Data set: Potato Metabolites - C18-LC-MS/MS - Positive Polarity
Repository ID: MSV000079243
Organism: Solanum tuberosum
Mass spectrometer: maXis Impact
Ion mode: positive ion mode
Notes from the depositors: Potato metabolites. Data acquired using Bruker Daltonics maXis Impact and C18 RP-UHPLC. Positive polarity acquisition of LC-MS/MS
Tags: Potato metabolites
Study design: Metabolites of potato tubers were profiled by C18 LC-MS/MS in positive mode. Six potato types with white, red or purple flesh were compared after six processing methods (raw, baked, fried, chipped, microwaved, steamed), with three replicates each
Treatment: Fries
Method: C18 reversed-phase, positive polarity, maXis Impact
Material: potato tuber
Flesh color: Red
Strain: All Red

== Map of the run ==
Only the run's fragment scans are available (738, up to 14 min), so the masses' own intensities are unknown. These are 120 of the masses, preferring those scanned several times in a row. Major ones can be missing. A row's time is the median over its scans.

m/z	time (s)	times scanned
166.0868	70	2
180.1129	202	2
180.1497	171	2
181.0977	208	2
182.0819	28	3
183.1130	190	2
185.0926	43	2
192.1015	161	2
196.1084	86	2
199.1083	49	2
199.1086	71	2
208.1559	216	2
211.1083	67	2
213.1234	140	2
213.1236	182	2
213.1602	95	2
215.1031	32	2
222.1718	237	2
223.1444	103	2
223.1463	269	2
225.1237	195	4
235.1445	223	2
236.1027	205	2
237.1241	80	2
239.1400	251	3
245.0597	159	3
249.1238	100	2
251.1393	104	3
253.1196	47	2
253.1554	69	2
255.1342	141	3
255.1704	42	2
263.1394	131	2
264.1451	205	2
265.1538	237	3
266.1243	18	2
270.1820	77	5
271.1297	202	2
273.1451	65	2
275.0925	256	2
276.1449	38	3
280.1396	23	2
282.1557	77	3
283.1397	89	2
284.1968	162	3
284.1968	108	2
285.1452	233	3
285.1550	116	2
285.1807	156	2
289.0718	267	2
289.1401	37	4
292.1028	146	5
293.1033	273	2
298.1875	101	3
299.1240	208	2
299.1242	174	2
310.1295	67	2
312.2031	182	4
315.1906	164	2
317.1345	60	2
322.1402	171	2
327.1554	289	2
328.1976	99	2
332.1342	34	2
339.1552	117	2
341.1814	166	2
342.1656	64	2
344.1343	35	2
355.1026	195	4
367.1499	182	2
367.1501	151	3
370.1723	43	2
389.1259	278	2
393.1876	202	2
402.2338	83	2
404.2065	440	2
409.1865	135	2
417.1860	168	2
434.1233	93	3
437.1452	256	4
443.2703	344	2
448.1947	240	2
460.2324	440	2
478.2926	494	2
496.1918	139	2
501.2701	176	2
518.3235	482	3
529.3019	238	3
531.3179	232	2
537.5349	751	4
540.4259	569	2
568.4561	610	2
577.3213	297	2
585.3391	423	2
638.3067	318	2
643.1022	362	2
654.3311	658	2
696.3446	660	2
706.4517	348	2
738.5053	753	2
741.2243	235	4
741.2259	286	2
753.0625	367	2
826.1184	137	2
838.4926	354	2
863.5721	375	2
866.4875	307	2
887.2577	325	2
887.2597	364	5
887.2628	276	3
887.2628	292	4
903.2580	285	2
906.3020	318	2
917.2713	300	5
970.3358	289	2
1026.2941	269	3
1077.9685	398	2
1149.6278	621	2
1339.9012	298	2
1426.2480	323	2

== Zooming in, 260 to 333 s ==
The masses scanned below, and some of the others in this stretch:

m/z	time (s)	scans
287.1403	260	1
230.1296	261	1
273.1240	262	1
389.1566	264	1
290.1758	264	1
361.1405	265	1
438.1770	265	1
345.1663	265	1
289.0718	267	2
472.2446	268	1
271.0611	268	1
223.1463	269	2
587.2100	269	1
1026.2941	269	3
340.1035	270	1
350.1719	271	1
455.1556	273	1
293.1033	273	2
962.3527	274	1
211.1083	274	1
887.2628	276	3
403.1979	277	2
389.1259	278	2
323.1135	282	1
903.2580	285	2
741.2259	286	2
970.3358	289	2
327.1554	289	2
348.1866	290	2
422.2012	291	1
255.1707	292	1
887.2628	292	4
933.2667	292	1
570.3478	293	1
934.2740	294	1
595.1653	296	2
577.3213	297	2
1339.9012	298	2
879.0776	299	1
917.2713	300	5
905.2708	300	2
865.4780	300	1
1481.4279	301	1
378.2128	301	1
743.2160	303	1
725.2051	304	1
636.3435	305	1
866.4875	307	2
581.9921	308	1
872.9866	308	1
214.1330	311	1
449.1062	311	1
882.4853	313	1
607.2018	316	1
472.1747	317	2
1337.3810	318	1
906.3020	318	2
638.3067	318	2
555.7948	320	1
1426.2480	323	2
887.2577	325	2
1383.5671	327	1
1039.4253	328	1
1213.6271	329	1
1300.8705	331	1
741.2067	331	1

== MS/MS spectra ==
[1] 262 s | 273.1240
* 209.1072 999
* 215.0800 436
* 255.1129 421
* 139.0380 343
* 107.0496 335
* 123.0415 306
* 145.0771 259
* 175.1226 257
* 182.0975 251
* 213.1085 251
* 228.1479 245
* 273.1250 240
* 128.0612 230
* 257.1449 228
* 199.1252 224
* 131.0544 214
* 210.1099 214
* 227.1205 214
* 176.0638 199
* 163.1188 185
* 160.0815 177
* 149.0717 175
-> Tentative composition C15H17N2O3+. Confidence 0.60.

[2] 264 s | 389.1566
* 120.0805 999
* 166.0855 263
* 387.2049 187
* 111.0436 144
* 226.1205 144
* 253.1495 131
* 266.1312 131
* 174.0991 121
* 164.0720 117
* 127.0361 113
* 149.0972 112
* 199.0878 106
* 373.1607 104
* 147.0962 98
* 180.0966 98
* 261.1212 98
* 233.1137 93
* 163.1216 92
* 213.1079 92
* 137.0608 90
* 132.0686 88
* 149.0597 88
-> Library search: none. Formula: undetermined. Small ions: 149.0972 C10H13O+, 137.0608 C8H9O2+, 120.0805 C8H10N+. Possible markers: 120.0805 (phenylalanine immonium).

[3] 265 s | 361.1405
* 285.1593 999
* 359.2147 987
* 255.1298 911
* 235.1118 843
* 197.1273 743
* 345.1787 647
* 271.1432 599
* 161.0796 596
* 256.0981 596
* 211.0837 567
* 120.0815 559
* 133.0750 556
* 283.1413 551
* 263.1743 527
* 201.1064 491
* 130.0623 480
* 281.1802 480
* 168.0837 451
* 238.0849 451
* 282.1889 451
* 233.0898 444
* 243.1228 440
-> Tentative composition C18H21N2O6+. This scan alone may not settle the call. Confidence 0.71.

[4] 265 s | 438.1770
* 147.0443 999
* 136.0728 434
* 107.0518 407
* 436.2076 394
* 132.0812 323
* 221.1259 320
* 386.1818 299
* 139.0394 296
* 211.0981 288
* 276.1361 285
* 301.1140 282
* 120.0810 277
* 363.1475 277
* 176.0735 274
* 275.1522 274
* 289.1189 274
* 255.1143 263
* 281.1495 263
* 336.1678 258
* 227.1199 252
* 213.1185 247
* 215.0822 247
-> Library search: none. Formula: undetermined. Small ions: 132.0812 C9H10N+, 120.0810 C8H10N+. Possible markers: 120.0810 (phenylalanine immonium).

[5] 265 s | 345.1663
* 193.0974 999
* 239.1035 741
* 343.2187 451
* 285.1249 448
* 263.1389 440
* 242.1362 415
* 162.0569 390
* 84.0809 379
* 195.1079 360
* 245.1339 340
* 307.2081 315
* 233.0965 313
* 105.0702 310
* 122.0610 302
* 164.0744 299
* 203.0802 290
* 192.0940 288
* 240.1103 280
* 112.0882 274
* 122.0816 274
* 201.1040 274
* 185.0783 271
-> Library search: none. Formula: undetermined. Small ions: 122.0816 C4H12NO3+, 122.0610 C7H8NO+, 105.0702 C8H9+, 84.0809 C5H10N+. Possible markers: 84.0809 (lysine or pipecolate immonium).

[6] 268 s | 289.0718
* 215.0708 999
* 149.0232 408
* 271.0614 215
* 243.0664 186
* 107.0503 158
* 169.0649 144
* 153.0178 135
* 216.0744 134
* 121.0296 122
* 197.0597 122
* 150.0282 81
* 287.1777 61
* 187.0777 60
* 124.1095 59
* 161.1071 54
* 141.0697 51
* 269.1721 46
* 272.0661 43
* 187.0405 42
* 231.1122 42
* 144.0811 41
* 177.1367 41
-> Ion formula C15H13O6+; adduct and structure open. Confidence 1.00.

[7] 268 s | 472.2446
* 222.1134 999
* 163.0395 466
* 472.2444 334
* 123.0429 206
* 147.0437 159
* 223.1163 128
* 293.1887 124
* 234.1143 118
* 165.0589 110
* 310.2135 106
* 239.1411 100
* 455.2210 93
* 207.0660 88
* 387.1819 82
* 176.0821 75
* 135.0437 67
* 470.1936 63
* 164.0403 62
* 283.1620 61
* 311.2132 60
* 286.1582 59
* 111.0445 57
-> [M+H]+ of C25H33N3O6; best candidate, uncertain: O=C(C=Cc1ccc(O)c(O)c1)NCCCCNCCCNC(=O)CCc1ccc(O)c(O)c1. Confidence 0.57.
Candidates for C25H33N3O6 [M+H]+, with the chance of each: O=C(C=Cc1ccc(O)c(O)c1)NCCCCNCCCNC(=O)CCc1ccc(O)c(O)c1 57%; something else 43%

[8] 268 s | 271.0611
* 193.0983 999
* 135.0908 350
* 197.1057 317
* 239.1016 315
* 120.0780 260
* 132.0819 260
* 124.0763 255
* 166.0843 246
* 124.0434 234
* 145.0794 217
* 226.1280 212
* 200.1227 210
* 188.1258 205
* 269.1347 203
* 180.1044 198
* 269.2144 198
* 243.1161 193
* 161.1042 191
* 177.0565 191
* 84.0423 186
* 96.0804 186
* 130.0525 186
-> Tentative composition C15H11O5+. This scan alone may not settle the call. Much of the strong signal is not assigned to this ion.

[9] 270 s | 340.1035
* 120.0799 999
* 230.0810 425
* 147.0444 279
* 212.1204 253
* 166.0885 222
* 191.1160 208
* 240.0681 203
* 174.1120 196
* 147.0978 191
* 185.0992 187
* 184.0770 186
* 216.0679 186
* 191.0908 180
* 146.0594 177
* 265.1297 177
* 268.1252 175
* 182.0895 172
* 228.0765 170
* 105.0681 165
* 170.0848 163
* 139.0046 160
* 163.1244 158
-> Tentative composition C15H18NO8+. This scan alone may not settle the call.

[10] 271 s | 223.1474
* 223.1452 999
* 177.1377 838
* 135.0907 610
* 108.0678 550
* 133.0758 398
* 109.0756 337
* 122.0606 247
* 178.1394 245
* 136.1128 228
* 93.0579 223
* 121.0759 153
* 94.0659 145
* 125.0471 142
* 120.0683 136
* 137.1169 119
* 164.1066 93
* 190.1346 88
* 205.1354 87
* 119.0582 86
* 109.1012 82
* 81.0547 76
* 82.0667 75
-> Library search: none. Formula: undetermined. Small ions: 109.1012 C8H13+.

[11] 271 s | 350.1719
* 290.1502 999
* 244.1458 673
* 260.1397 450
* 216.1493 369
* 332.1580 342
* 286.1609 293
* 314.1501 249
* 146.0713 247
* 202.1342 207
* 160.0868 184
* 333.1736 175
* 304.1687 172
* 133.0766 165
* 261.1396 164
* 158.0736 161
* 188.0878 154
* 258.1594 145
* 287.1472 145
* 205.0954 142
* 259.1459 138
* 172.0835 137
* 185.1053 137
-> C17H24N3O5+; most likely C17H23N3O5 as [M+H]+. No structure assigned. This scan alone may not settle the call. Confidence 0.80.

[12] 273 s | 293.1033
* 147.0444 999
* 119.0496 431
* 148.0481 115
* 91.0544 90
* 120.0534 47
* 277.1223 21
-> Ion formula C15H17O6+; adduct and structure open. This scan alone may not settle the call. Confidence 0.95.
Candidates, with the chance of each: O=C(C=Cc1ccc(O)cc1)OC1COC2C(O)COC12 as [M+H]+ 12%; CC1OC(O)C(OC(=O)C=Cc2ccc(O)cc2)C(O)C1O as [M+H-H2O]+ (in silico) 6%; something else 82%

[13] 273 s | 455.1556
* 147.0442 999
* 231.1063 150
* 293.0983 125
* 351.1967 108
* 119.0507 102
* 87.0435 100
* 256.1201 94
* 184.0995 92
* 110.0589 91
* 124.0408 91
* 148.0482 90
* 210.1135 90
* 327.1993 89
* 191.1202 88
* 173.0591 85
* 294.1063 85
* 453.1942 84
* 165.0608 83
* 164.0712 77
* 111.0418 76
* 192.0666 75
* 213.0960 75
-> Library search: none. Formula: undetermined. Small ions: 87.0435 C4H7O2+.

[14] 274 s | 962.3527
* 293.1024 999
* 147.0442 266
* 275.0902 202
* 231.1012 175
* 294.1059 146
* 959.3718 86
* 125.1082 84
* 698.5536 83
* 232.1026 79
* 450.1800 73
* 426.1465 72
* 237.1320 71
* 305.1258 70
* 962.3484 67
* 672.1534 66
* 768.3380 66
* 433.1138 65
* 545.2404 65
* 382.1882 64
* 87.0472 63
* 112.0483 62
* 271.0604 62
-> C42H60NO24+; most likely C21H28O12 as [2M+NH4]+. No structure assigned. This ion alone may not settle the call. Confidence 0.75.

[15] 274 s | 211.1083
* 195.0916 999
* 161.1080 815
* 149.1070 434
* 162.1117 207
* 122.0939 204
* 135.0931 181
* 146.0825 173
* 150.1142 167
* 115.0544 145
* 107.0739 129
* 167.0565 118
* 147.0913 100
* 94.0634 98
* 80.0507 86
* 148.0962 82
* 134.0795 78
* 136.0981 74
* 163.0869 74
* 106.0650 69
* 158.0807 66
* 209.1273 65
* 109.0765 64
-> Tentative composition C10H15N2O3+.

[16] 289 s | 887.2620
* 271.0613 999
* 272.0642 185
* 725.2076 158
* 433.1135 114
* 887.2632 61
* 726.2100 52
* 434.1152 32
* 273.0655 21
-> C42H47O21+; most likely C42H47O21 as [M]+. No structure assigned. Confidence 0.92.
Candidates for C42H47O21 [M]+, with the chance of each: Pelargonidin 3-(4'''-p-coumarylrutinoside)-5-glucoside, CC1OC(OCC2OC(Oc3cc4c(OC5OC(CO)C(O)C(O)C5O)cc(O)cc4[o+]c3-c3ccc(O)cc3)C(O)C(O)C2O)C(O)C(O)C1OC(=O)C=Cc1ccc(O)cc1 46%; something else 54%

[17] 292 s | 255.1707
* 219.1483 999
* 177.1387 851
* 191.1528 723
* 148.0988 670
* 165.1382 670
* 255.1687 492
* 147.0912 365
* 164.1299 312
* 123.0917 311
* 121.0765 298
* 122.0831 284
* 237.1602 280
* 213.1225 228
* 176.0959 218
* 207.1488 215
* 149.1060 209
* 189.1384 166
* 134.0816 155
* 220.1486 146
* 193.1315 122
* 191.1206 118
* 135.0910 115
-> Fragment formulas: 219.1483 C13H19N2O+, 191.1528 C12H19N2+, 177.1387 C11H17N2+. C13H23N2O3+; most likely C13H22N2O3 as [M+H]+. No structure assigned. Confidence 0.78.

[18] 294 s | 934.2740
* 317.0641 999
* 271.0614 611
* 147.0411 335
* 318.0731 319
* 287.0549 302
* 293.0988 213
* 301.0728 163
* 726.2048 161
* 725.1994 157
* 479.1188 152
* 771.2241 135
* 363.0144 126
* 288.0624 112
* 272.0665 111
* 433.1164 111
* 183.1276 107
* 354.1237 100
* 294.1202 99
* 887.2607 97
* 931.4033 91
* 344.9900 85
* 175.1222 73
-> Tentatively Petunidin-3-coumaroyl rutinoside-5-glucoside, COc1cc(-c2[o+]c3cc(O)cc(OC4OC(CO)C(O)C(O)C4O)c3cc2OC2OC(COC3OC(C)C(OC(=O)C=Cc4ccc(O)cc4)C(O)C3O)C(O)C(O)C2O)cc(O)c1O or a related isomer (C43H49O23, [M]+). Confidence 0.68. Class: Flavonoids. The selected precursor is its M+1 isotope peak.

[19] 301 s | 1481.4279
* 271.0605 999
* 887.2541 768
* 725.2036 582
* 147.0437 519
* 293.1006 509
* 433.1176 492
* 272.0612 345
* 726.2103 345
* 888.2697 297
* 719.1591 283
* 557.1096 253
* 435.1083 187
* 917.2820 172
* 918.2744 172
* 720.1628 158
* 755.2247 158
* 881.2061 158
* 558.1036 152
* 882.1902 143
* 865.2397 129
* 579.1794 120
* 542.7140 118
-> Peaks explained: 271.0605 C15H11O5+, 147.0437 C9H7O2+. Tentative composition C80H73O28+. Much of the strong signal is not assigned to this ion.

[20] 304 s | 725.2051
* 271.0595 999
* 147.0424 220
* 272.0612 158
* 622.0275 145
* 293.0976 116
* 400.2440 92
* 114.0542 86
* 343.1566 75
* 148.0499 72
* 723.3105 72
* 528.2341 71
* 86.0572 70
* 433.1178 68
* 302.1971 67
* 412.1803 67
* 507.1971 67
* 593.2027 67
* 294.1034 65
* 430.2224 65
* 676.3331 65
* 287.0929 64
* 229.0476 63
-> Fragment formulas: 293.0976 C22H13O+, 271.0595 C15H11O5+. Ion formula C36H37O16+; adduct and structure open. Confidence 0.96.
Candidates for C36H37O16 [M]+, with the chance of each: Pelargonidin 3-(4'''-p-coumarylrutinoside), CC1OC(OCC2OC(Oc3cc4c(O)cc(O)cc4[o+]c3-c3ccc(O)cc3)C(O)C(O)C2O)C(O)C(O)C1OC(=O)C=Cc1ccc(O)cc1 20%; something else 80%

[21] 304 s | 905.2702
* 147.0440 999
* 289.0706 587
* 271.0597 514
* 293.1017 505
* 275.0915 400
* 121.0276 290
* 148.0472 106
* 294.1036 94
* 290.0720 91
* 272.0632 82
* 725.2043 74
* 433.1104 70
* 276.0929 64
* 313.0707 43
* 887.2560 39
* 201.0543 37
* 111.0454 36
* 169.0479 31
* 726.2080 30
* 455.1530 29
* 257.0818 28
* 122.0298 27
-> Fragment formulas: 293.1017 C15H17O6+, 289.0706 C15H13O6+, 271.0597 C15H11O5+, 147.0440 C9H7O2+. C42H49O22+; most likely C42H48O22 as [M+H]+. No structure assigned. Confidence 0.93.
Candidates for C42H48O22 [M+H]+, with the chance of each: CC1OC(OCC2OC(OC3=C(c4ccc(O)c(O)c4)OC4=CC(O)C=C(OC5OC(CO)C(O)C(O)C5O)C4=C3)C(O)C(O)C2O)C(O)C(O)C1OC(=O)C=Cc1ccc(O)cc1 (in silico) 13%; something else 87%

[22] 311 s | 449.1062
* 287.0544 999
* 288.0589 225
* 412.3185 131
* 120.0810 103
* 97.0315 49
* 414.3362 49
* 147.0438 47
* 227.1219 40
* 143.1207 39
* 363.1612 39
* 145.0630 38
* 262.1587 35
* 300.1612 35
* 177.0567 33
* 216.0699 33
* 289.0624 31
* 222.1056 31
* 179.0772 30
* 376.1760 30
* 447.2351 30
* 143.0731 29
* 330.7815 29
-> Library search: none. Formula: undetermined. Neutral losses: C6H10O5 to 287.0544. Small ions: 120.0810 C8H10N+.

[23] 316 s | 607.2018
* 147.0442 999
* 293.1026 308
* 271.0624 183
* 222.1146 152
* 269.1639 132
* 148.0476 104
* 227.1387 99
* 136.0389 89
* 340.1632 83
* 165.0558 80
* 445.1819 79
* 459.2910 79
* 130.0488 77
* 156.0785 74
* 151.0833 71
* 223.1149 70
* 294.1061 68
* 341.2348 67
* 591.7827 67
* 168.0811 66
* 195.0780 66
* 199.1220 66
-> Tentative composition C29H35O14+. This scan alone may not settle the call. Confidence 0.88.

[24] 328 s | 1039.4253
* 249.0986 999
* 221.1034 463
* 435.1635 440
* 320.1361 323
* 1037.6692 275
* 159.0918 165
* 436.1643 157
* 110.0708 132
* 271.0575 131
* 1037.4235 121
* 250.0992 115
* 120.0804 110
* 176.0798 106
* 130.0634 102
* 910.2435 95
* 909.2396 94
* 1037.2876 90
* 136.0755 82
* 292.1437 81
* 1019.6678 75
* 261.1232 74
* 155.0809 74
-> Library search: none. Formula: undetermined. Small ions: 120.0804 C8H10N+.

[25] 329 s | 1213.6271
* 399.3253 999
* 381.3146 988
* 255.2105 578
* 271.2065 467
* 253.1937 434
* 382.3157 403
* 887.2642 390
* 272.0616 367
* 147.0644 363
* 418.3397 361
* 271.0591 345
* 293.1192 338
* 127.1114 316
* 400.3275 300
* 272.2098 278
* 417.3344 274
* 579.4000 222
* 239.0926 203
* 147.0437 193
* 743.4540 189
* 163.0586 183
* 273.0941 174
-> Assigned ions: 399.3253 C27H43O2+, 381.3146 C27H41O+, 255.2105 C19H27+. C57H97O27+; most likely C57H96O27 as [M+H]+. No structure assigned. Confidence 0.73.

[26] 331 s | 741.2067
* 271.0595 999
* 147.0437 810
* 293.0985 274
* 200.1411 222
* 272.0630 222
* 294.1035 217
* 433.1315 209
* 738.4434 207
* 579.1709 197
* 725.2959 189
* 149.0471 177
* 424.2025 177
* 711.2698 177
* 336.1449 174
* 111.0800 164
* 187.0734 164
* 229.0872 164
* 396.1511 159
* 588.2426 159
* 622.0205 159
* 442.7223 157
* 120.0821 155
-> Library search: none. Formula: undetermined.

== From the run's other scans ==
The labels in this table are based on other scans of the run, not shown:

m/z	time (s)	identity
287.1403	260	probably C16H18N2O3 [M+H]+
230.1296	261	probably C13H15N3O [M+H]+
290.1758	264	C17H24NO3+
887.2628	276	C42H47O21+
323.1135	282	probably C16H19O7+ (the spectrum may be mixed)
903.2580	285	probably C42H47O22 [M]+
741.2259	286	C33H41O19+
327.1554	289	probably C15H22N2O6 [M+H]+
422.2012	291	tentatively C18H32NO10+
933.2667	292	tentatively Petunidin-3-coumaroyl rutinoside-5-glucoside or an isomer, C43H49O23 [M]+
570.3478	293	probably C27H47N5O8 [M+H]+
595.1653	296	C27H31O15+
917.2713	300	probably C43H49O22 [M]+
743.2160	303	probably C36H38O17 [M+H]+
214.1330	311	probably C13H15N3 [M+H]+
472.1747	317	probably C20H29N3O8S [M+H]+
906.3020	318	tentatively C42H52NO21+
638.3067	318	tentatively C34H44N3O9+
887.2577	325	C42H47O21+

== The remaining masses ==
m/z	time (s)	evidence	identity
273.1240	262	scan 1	tentatively C15H17N2O3+
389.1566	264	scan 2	unlabelled
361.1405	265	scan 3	tentatively C18H21N2O6+
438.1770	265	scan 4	unlabelled
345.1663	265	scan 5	unlabelled
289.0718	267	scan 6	C15H13O6+
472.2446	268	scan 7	tentatively O=C(C=Cc1ccc(O)c(O)c1)NCCCCNCCCNC(=O)CCc1ccc(O)c(O)c1, C25H33N3O6 [M+H]+
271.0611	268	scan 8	tentatively C15H11O5+ (the spectrum may be mixed)
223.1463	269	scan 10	unlabelled
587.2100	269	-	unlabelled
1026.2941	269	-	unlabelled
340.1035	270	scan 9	tentatively C15H18NO8+
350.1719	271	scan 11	probably C17H23N3O5 [M+H]+
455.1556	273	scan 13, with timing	probably [M+H-H2O]+ of the molecule that gives 962.3527 (C21H28O12)
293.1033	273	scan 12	probably C15H17O6+
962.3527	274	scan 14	probably C21H28O12 [2M+NH4]+
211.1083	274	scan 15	tentatively C10H15N2O3+
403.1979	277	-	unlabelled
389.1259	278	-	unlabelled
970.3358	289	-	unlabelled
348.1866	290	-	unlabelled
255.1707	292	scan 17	probably C13H22N2O3 [M+H]+
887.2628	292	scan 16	probably C42H47O21 [M]+
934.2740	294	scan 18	perhaps an isotope peak of C43H49O23+
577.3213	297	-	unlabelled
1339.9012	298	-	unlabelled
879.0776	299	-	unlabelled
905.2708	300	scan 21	probably C42H48O22 [M+H]+
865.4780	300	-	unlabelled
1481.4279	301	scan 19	tentatively C80H73O28+ (the spectrum may be mixed)
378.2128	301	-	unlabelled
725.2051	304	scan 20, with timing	probably [M+H-H2O]+ of the molecule that gives 743.2160 (C36H38O17)
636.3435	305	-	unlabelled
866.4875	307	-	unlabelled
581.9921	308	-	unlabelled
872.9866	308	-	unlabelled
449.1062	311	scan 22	unlabelled
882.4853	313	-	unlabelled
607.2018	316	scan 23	tentatively C29H35O14+
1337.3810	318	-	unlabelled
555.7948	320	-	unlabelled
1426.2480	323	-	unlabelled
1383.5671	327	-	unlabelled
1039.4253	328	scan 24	unlabelled
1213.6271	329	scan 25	probably C57H96O27 [M+H]+
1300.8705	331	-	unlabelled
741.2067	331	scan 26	unlabelled

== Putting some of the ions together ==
- At 274 s, 2 masses probably come from one molecule, C21H28O12: 962.3527 [2M+NH4]+ and 455.1556 [M+H-H2O]+.
- At 303 s, 2 masses probably come from one molecule, C36H38O17: 743.2160 [M+H]+ and 725.2051 [M+H-H2O]+.